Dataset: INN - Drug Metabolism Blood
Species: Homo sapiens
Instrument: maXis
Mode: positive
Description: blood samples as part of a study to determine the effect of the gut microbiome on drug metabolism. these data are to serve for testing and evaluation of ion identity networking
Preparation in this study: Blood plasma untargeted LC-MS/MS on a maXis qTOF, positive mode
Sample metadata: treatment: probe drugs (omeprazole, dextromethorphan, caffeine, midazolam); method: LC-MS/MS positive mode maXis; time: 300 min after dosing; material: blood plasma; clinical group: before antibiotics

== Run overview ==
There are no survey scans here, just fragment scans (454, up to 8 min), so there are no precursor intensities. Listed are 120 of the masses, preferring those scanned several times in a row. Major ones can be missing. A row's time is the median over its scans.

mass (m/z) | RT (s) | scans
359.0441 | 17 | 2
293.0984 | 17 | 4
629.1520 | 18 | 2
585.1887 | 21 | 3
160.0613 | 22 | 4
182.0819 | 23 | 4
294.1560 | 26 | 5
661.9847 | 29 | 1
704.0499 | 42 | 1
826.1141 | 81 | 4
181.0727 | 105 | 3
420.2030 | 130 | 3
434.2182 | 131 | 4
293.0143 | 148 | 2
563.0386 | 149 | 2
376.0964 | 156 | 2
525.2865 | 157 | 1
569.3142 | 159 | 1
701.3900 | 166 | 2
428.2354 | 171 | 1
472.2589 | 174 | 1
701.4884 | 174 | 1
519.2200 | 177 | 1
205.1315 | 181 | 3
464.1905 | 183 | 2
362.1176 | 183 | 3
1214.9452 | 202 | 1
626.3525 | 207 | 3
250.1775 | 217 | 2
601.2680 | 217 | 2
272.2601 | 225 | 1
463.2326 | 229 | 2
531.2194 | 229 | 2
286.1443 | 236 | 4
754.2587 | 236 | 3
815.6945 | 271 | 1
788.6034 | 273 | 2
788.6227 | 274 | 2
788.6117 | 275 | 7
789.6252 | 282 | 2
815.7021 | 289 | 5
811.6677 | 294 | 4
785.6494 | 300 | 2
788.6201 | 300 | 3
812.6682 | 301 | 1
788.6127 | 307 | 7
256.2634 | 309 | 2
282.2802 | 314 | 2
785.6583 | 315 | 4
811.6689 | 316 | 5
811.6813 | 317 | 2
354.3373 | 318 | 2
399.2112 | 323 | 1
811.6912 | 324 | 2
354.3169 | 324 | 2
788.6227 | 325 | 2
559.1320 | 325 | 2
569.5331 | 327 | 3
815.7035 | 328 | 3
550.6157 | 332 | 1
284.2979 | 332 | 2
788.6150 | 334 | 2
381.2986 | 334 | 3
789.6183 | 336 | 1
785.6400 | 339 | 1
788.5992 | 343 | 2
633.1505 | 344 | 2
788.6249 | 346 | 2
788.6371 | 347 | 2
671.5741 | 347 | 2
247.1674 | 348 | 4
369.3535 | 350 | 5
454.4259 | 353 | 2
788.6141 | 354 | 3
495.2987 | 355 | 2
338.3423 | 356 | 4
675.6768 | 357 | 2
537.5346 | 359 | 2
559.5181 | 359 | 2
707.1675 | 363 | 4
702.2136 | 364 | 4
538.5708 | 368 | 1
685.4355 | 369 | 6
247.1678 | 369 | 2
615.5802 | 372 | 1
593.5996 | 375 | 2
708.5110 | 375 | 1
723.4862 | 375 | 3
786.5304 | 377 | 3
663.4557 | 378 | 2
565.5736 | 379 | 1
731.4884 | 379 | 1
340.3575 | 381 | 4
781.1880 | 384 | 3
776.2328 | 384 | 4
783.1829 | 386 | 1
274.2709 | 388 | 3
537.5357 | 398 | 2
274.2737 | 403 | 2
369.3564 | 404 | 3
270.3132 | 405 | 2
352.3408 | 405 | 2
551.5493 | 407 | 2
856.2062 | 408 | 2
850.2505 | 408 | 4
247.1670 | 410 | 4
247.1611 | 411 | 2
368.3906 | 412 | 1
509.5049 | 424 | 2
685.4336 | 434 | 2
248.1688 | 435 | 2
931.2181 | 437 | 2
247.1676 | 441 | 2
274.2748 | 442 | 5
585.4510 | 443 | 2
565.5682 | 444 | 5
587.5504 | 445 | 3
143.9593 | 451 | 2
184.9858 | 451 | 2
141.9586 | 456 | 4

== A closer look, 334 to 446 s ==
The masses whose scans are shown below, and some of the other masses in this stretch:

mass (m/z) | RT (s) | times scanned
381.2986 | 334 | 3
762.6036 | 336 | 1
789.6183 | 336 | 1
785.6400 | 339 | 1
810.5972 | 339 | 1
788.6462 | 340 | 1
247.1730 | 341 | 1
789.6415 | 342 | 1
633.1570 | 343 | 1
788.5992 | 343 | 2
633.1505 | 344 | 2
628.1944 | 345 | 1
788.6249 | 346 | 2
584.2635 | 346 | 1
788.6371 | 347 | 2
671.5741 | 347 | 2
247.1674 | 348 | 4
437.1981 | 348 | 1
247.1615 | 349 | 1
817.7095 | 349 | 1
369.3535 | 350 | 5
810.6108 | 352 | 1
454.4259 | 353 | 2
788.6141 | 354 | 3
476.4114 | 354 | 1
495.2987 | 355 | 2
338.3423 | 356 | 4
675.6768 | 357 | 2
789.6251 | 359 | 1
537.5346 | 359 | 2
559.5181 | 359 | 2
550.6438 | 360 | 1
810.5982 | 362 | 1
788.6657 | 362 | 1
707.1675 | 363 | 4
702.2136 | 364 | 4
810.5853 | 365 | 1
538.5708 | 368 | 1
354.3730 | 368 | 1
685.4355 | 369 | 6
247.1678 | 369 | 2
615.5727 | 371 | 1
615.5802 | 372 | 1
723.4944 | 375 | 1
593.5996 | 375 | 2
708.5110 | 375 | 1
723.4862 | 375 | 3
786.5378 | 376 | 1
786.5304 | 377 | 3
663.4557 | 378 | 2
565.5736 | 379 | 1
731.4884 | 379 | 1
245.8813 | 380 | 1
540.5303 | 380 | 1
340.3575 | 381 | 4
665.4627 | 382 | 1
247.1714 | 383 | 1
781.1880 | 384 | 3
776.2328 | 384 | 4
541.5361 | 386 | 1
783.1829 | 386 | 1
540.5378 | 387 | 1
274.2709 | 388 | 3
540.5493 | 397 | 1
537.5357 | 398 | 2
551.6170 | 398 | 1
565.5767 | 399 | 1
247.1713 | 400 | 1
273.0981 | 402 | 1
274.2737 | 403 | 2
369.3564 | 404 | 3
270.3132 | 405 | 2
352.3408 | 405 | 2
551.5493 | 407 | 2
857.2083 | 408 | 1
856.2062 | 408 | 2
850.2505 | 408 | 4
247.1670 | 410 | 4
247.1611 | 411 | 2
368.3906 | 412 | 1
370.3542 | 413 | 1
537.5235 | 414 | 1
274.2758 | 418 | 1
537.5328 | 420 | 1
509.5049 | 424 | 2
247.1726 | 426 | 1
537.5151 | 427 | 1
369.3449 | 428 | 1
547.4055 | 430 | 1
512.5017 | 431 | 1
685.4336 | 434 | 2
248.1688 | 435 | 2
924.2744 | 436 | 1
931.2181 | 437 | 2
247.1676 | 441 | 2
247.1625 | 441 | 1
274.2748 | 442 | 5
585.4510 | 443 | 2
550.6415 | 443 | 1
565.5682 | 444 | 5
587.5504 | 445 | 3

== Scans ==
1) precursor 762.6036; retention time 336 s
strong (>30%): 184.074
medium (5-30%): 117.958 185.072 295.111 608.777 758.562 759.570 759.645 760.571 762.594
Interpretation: Fragments are those of a phosphatidylcholine. Mass fits PC 34:0, C42H84NO8P, as [M+H]+.

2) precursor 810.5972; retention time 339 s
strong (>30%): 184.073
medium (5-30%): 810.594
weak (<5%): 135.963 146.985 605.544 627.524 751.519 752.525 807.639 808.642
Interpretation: The ion is C44H86NNaO8P+. Likely class: Glycerophospholipids.

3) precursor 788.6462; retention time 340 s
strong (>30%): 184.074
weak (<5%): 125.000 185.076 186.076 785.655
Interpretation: Likely formula C45H90NO7P ([M+H]+, ion C45H91NO7P+). Likely class: Glycerophospholipids.

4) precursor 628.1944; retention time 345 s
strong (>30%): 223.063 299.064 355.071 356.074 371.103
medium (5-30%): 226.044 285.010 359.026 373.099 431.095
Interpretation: Ion formula probably C27H34NO16+. This scan alone may not settle the call.
Annotated peaks: 431.095 C21H19O10+ (loss of C6H15NO6); 373.099 C12H21O13+; 359.026 C13H11O12+; 285.010 C7H9O12+

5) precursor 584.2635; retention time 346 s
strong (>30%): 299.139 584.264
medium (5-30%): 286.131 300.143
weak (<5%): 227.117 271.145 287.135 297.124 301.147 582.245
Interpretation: Candidate ion formulas, none certain: C35H38NO7+, score 0.13. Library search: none.

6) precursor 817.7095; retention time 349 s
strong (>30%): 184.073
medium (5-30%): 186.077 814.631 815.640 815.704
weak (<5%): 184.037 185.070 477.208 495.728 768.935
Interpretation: Ion formula probably C47H98N2O6P+.
Annotated peaks: 184.073 C5H15NO4P+

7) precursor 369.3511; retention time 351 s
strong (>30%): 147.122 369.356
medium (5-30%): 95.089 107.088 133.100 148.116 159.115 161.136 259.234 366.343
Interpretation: Ion formula probably C27H45+.

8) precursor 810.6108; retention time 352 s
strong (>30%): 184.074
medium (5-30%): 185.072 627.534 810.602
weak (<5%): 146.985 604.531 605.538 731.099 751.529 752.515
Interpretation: Likely the lipid PC 38:4 (C46H84NO8P, [M+H]+). This scan alone may not settle the call.
Annotated peaks: 810.602 C46H85NO8P+ precursor; 627.534 C41H71O4+ (loss of C5H14NO4P)

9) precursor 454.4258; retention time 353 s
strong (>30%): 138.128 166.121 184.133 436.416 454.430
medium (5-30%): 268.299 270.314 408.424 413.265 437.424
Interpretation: Ion formula probably C28H56NO3+.
Annotated peaks: 454.430 C28H56NO3+ precursor; 436.416 C28H54NO2+ (loss of H2O); 408.424 C27H54NO+ (loss of CH2O2); 270.314 C18H40N+ (loss of C10H16O3); 268.299 C18H38N+ (loss of C10H18O3); 184.133 C10H18NO2+; 166.121 C10H16NO+; 138.128 C9H16N+

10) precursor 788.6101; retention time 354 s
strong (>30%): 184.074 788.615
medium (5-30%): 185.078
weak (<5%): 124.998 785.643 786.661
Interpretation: Likely formula C44H86NO8P ([M+H]+, ion C44H87NO8P+). Likely class: Glycerophospholipids. This scan alone may not settle the call.

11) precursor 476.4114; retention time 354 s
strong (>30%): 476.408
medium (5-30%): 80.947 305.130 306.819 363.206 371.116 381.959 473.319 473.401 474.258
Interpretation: Ion formula probably C28H55NNaO3+. This ion alone may not settle the call.

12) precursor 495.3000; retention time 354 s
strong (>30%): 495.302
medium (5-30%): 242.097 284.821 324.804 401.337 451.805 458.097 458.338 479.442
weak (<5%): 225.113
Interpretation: The ion is C29H45NaO3P+. This ion alone may not settle the call.

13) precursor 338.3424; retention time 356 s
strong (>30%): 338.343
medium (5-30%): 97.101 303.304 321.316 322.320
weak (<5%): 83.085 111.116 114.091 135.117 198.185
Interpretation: C22H43NO, seen as [M+H]+: FA 22:1 amide. Double-bond position and branching are not determined. Compound class: fatty acid amide.
Annotated peaks: 338.343 C22H44NO+ precursor; 321.316 C22H41O+ (loss of NH3); 303.304 C22H39+ (loss of H2O + NH3); 198.185 C12H24NO+ (loss of C10H20); 135.117 C10H15+; 114.091 C6H12NO+; 111.116 C8H15+; 97.101 C7H13+; 83.085 C6H11+

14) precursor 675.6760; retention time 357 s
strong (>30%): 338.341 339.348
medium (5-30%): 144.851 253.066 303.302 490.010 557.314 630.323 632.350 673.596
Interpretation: Comes out with scan 13, and the two masses fit one molecule, C22H43NO, as [M+H]+ there and [2M+H]+ here. So this ion is probably C44H87N2O2+.
Annotated peaks: 338.341 C22H44NO+

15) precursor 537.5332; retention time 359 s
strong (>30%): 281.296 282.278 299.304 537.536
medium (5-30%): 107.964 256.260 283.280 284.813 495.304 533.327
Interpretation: Tentatively N-[2-(hexadecanoylamino)ethyl]hexadecanamide, CCCCCCCCCCCCCCCC(=O)NCCNC(=O)CCCCCCCCCCCCCCC or a related isomer (C34H68N2O2, [M+H]+). Likely class: Fatty Acyls. This scan alone may not settle the call.
Annotated peaks: 537.536 C34H69N2O2+ precursor; 299.304 C18H39N2O+; 282.278 C18H36NO+; 281.296 C18H37N2+

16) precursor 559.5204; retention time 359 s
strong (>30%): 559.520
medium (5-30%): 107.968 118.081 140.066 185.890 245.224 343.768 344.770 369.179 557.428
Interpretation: Comes out with scan 15, and together they fit one molecule, C34H68N2O2, as [M+H]+ there and [M+Na]+ here. The ion is then C34H68N2NaO2+.

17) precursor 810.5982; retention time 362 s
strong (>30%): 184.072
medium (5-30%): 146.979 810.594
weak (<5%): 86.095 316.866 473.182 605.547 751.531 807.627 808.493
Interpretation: Likely formula C46H84NO8P ([M+H]+, ion C46H85NO8P+).
Annotated peaks: 810.594 C46H85NO8P+ precursor; 751.531 C43H76O8P+ (loss of C3H9N); 184.072 C5H15NO4P+

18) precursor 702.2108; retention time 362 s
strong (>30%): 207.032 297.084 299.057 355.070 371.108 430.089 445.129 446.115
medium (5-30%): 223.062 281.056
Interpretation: Reads as siloxane background ion. This scan alone may not settle the call.

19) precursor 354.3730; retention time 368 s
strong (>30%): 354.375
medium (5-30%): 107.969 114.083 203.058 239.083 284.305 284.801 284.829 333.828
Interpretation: Ion formula probably C23H48NO+. This scan alone may not settle the call.

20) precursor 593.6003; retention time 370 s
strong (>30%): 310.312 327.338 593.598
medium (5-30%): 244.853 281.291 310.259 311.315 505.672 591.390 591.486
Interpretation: Likely formula C38H76N2O2 ([M+H]+, ion C38H77N2O2+).
Possible structures for C38H76N2O2 [M+H]+ (probability): CCCCCCCCCCCCCCCCCC(=O)NCCNC(=O)CCCCCCCCCCCCCCCCC, p=41%; CC(C)CCCCCCCCCCCCCCC(=O)NCCNC(=O)CCCCCCCCCCCCCCC(C)C, p=5%; something else, p=54%
Annotated peaks: 593.598 C38H77N2O2+ precursor; 327.338 C20H43N2O+; 310.312 C20H40NO+

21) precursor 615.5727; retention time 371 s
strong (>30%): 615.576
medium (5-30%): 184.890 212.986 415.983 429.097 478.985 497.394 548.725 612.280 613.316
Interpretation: Ion formula probably C38H76N2NaO2+. This ion alone may not settle the call.

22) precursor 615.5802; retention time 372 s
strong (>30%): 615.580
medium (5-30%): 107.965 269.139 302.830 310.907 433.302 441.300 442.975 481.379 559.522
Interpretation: Appears at about the same time as scan 20, and together they fit one molecule, C38H76N2O2, as [M+H]+ there and [M+Na]+ here. The ion is then C38H76N2NaO2+.

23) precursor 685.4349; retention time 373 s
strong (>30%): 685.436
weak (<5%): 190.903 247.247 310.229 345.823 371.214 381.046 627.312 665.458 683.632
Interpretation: The ion is C42H63NaO4P+. This ion alone may not settle the call.

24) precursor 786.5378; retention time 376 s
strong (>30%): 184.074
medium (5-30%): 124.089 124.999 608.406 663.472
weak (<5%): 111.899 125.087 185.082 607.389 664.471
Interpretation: Ion formula probably C42H77NO10P+. This scan alone may not settle the call.
Annotated peaks: 663.472 C39H68O6P+ (loss of C3H9NO4); 608.406 C34H59NO6P+ (loss of C8H18O4); 185.082 C9H13O4+; 124.999 C2H6O4P+

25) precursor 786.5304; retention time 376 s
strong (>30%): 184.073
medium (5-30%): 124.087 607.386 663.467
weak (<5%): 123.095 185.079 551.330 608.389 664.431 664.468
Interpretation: Ion formula probably C42H77NO10P+. This scan alone may not settle the call.
Annotated peaks: 551.330 C27H52O9P+; 184.073 C5H15NO4P+

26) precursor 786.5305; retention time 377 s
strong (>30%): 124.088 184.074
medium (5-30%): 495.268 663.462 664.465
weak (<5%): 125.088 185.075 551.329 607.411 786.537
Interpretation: Ion formula probably C42H77NO10P+. This scan alone may not settle the call.
Annotated peaks: 786.537 C42H77NO10P+ precursor; 663.462 C35H68O9P+ (loss of C7H9NO); 495.268 C23H44O9P+

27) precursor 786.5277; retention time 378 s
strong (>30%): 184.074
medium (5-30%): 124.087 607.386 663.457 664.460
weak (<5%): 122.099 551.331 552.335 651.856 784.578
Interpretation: Ion formula probably C42H77NO10P+. This scan alone may not settle the call.
Annotated peaks: 663.457 C35H68O9P+ (loss of C7H9NO); 552.335 C26H51NO9P+

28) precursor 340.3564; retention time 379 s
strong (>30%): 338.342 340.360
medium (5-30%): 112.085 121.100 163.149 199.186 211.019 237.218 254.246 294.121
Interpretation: Ion formula probably C22H46NO+. This scan alone may not settle the call.

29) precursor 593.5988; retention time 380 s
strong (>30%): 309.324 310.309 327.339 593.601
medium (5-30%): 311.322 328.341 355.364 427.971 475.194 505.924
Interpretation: Tentatively CCCCCCCCCCCCCCCCCC(=O)NCCNC(=O)CCCCCCCCCCCCCCCCC or a related isomer (C38H76N2O2, [M+H]+). Likely class: Fatty Acyls.
Annotated peaks: 593.601 C38H77N2O2+ precursor; 327.339 C20H43N2O+; 310.309 C20H40NO+; 309.324 C20H41N2+

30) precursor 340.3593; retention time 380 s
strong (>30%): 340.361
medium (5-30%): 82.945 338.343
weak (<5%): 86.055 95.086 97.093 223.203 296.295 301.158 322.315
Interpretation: Ion formula probably C22H46NO+. This scan alone may not settle the call.

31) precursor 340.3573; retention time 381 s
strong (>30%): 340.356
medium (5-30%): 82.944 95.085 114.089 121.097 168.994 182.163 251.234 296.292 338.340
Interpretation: Ion formula probably C22H46NO+. This scan alone may not settle the call.

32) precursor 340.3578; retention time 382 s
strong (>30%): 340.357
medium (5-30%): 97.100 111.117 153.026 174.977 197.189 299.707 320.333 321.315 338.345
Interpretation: Ion formula probably C22H46NO+. This scan alone may not settle the call.

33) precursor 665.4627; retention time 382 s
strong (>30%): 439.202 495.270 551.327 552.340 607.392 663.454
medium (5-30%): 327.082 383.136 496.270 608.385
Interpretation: Tentatively Tris(2,4-di-tert-butylphenyl)phosphate, CC(C)(C)c1ccc(OP(=O)(Oc2ccc(C(C)(C)C)cc2C(C)(C)C)Oc2ccc(C(C)(C)C)cc2C(C)(C)C)c(C(C)(C)C)c1 (C42H63O4P, [M+H]+). What was isolated is the M+2 isotope of that ion.

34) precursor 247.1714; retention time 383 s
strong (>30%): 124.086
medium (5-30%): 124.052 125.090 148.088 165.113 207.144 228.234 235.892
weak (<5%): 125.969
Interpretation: Ion formula probably C16H23O2+. This scan alone may not settle the call. Some main peaks are unassigned, so the spectrum may be mixed.

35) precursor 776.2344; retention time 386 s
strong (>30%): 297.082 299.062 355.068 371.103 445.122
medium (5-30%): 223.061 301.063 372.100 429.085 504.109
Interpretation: Reads as siloxane background ion. This scan alone may not settle the call.

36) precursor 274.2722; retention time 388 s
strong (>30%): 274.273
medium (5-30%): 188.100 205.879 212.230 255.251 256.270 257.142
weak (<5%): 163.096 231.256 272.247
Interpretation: Ion formula probably C16H36NO2+. This scan alone may not settle the call.

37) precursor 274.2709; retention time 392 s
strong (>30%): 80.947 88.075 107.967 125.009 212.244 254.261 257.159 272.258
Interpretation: Ion formula probably C16H36NO2+. This scan alone may not settle the call.

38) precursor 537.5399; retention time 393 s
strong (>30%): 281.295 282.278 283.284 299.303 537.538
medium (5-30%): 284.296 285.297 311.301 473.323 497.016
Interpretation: Candidate ion formulas, none certain: C34H69N2O2+, score 0.15. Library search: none.

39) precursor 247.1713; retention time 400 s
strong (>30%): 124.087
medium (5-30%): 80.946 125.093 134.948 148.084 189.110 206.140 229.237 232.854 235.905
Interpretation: Ion formula probably C16H23O2+. This scan alone may not settle the call.

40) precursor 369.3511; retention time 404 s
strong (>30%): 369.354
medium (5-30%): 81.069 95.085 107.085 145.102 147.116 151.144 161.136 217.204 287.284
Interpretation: Ion formula probably C27H45+.
Annotated peaks: 369.354 C27H45+ precursor; 147.116 C11H15+; 145.102 C11H13+; 107.085 C8H11+; 95.085 C7H11+; 81.069 C6H9+

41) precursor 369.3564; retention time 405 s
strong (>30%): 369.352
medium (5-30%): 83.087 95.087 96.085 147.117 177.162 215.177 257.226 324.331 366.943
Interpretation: Ion formula probably C27H45+. This scan alone may not settle the call.
Annotated peaks: 369.352 C27H45+ precursor; 257.226 C19H29+ (loss of C8H16); 215.177 C16H23+ (loss of C11H22); 177.162 C13H21+ (loss of C14H24); 147.117 C11H15+; 95.087 C7H11+; 83.087 C6H11+

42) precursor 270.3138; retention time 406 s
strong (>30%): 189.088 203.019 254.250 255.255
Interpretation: Ion formula probably C18H40N+. This scan alone may not settle the call.

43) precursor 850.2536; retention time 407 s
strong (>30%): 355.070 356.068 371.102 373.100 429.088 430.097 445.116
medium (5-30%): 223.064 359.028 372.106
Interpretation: Reads as siloxane background ion. This scan alone may not settle the call.

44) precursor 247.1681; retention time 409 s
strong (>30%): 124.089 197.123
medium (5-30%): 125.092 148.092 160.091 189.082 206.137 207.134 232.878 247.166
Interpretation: Ion formula probably C12H19N6+. This scan alone may not settle the call.
Annotated peaks: 247.166 C12H19N6+ precursor; 207.134 C9H15N6+ (loss of C3H4); 124.089 C6H10N3+ (loss of C6H9N3)

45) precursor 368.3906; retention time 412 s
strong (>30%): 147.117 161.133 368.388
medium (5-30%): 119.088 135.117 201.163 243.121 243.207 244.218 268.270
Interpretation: Small ions: 147.117 C11H15+. Candidate ion formulas, none certain: C24H50NO+, score 0.23. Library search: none.

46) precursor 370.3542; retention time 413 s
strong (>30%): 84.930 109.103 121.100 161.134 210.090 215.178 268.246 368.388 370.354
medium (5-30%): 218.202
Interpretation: Small ions: 109.103 C8H13+. No formula scored well. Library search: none.

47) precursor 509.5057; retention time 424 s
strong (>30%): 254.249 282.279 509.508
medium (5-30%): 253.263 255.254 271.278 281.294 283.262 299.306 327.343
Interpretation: Likely formula C32H64N2O2 ([M+H]+, ion C32H65N2O2+). Likely class: Fatty Acyls.
Possible structures for C32H64N2O2 [M+H]+ (probability): N-[2-(tetradecanoylamino)ethyl]hexadecanamide, CCCCCCCCCCCCCCCC(=O)NCCNC(=O)CCCCCCCCCCCCC, p=50%; something else, p=50%
Annotated peaks: 509.508 C32H65N2O2+ precursor; 299.306 C18H39N2O+; 283.262 C18H35O2+; 282.279 C18H36NO+; 281.294 C18H37N2+; 254.249 C16H32NO+; 253.263 C16H33N2+

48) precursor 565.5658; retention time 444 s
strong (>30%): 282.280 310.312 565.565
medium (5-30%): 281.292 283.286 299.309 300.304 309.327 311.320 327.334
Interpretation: Likely formula C36H72N2O2 ([M+H]+, ion C36H73N2O2+).
Possible structures for C36H72N2O2 [M+H]+ (probability): N-[2-(hexadecanoylamino)ethyl]octadecanamide, CCCCCCCCCCCCCCCCCC(=O)NCCNC(=O)CCCCCCCCCCCCCCC, p=59%; something else, p=41%
Annotated peaks: 565.565 C36H73N2O2+ precursor; 327.334 C20H43N2O+; 310.312 C20H40NO+; 309.327 C20H41N2+; 299.309 C18H39N2O+; 282.280 C18H36NO+; 281.292 C18H37N2+

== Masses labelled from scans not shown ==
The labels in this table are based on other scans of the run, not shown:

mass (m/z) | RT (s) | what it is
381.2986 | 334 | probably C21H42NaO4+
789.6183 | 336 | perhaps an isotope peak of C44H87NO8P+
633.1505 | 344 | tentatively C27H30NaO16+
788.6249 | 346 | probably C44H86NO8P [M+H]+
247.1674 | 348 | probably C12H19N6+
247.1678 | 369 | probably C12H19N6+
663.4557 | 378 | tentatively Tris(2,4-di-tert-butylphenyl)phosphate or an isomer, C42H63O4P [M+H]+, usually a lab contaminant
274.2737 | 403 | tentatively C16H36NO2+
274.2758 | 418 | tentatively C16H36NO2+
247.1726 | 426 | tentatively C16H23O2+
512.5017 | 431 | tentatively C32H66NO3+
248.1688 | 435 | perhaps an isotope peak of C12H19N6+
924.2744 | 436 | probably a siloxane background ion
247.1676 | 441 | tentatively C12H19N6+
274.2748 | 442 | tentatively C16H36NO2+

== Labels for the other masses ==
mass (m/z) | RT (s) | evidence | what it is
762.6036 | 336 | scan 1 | PC 34:0, C42H84NO8P [M+H]+
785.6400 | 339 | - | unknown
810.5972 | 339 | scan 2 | C44H86NNaO8P+
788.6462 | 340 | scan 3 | probably C45H90NO7P [M+H]+
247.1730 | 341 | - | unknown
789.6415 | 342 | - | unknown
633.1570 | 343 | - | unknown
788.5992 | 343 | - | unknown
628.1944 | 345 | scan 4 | tentatively C27H34NO16+
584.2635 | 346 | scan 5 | unknown
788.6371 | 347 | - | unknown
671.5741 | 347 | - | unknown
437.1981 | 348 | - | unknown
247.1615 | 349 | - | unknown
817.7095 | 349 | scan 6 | tentatively C47H98N2O6P+
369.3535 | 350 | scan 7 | tentatively C27H45+
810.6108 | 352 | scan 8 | likely PC 38:4, C46H84NO8P [M+H]+
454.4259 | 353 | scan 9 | tentatively C28H56NO3+
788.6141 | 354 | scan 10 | probably C44H86NO8P [M+H]+
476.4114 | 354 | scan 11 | tentatively C28H55NNaO3+
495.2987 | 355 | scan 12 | probably C29H45NaO3P+
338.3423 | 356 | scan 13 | putatively FA 22:1 amide, C22H43NO [M+H]+, usually a lab contaminant
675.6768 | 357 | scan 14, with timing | probably [2M+H]+ of the molecule that gives 338.3423 (putatively FA 22:1 amide), usually a lab contaminant
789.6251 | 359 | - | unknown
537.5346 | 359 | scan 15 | tentatively N-[2-(hexadecanoylamino)ethyl]hexadecanamide or an isomer, C34H68N2O2 [M+H]+, usually a lab contaminant
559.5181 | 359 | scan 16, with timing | probably [M+Na]+ of the molecule that gives 537.5346 (tentatively N-[2-(hexadecanoylamino)ethyl]hexadecanamide or an isomer), usually a lab contaminant
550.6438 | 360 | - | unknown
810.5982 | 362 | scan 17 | probably C46H84NO8P [M+H]+
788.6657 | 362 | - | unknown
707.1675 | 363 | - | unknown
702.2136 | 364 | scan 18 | probably a siloxane background ion
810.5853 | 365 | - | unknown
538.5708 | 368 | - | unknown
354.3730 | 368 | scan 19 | tentatively C23H48NO+
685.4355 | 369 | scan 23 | probably C42H63NaO4P+
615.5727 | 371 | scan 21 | tentatively C38H76N2NaO2+
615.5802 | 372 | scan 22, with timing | probably [M+Na]+ of the molecule that gives 593.5996 (C38H76N2O2), usually a lab contaminant
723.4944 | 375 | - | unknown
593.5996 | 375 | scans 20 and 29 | tentatively CCCCCCCCCCCCCCCCCC(=O)NCCNC(=O)CCCCCCCCCCCCCCCCC or an isomer, C38H76N2O2 [M+H]+, usually a lab contaminant
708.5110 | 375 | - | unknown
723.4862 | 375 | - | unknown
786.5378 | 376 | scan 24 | tentatively C42H77NO10P+
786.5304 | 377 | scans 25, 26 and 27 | tentatively C42H77NO10P+
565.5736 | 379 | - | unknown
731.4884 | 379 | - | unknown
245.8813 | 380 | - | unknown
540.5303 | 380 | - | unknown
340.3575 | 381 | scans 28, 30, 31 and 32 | tentatively C22H46NO+
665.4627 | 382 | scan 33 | perhaps an isotope peak of C42H64O4P+
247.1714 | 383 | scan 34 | tentatively C16H23O2+ (the spectrum may be mixed)
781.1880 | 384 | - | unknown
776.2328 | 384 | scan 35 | probably a siloxane background ion
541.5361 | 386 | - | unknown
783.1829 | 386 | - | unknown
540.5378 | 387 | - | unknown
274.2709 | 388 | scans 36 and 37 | tentatively C16H36NO2+
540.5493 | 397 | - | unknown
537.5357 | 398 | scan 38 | unknown
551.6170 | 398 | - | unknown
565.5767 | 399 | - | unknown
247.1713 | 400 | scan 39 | tentatively C16H23O2+
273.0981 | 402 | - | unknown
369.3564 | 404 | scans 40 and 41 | tentatively C27H45+
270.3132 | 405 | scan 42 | tentatively C18H40N+
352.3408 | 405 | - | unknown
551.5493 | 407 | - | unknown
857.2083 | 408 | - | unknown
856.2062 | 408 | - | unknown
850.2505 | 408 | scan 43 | probably a siloxane background ion
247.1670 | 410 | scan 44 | tentatively C12H19N6+
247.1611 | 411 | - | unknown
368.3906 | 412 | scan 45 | unknown
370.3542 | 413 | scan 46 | unknown
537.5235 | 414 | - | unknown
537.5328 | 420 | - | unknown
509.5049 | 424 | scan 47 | probably C32H64N2O2 [M+H]+
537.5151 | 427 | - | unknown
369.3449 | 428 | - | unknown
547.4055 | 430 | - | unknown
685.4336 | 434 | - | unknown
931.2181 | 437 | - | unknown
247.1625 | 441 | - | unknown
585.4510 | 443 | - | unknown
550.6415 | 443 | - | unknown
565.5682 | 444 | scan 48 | probably C36H72N2O2 [M+H]+
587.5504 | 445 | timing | probably [M+Na]+ of the molecule that gives 565.5682 (C36H72N2O2)

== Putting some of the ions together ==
- At 356 s, 2 masses probably come from one molecule, putatively FA 22:1 amide (C22H43NO), usually a lab contaminant: 338.3423 [M+H]+ and 675.6768 [2M+H]+.
- At 359 s, 2 masses probably come from one molecule, tentatively N-[2-(hexadecanoylamino)ethyl]hexadecanamide or an isomer (C34H68N2O2), usually a lab contaminant: 537.5346 [M+H]+ and 559.5181 [M+Na]+.
- At 375 s, 2 masses probably come from one molecule, tentatively CCCCCCCCCCCCCCCCCC(=O)NCCNC(=O)CCCCCCCCCCCCCCCCC or an isomer (C38H76N2O2), usually a lab contaminant: 593.5996 [M+H]+ and 615.5802 [M+Na]+.
- At 444 s, 2 masses probably come from one molecule, C36H72N2O2: 565.5682 [M+H]+ and 587.5504 [M+Na]+.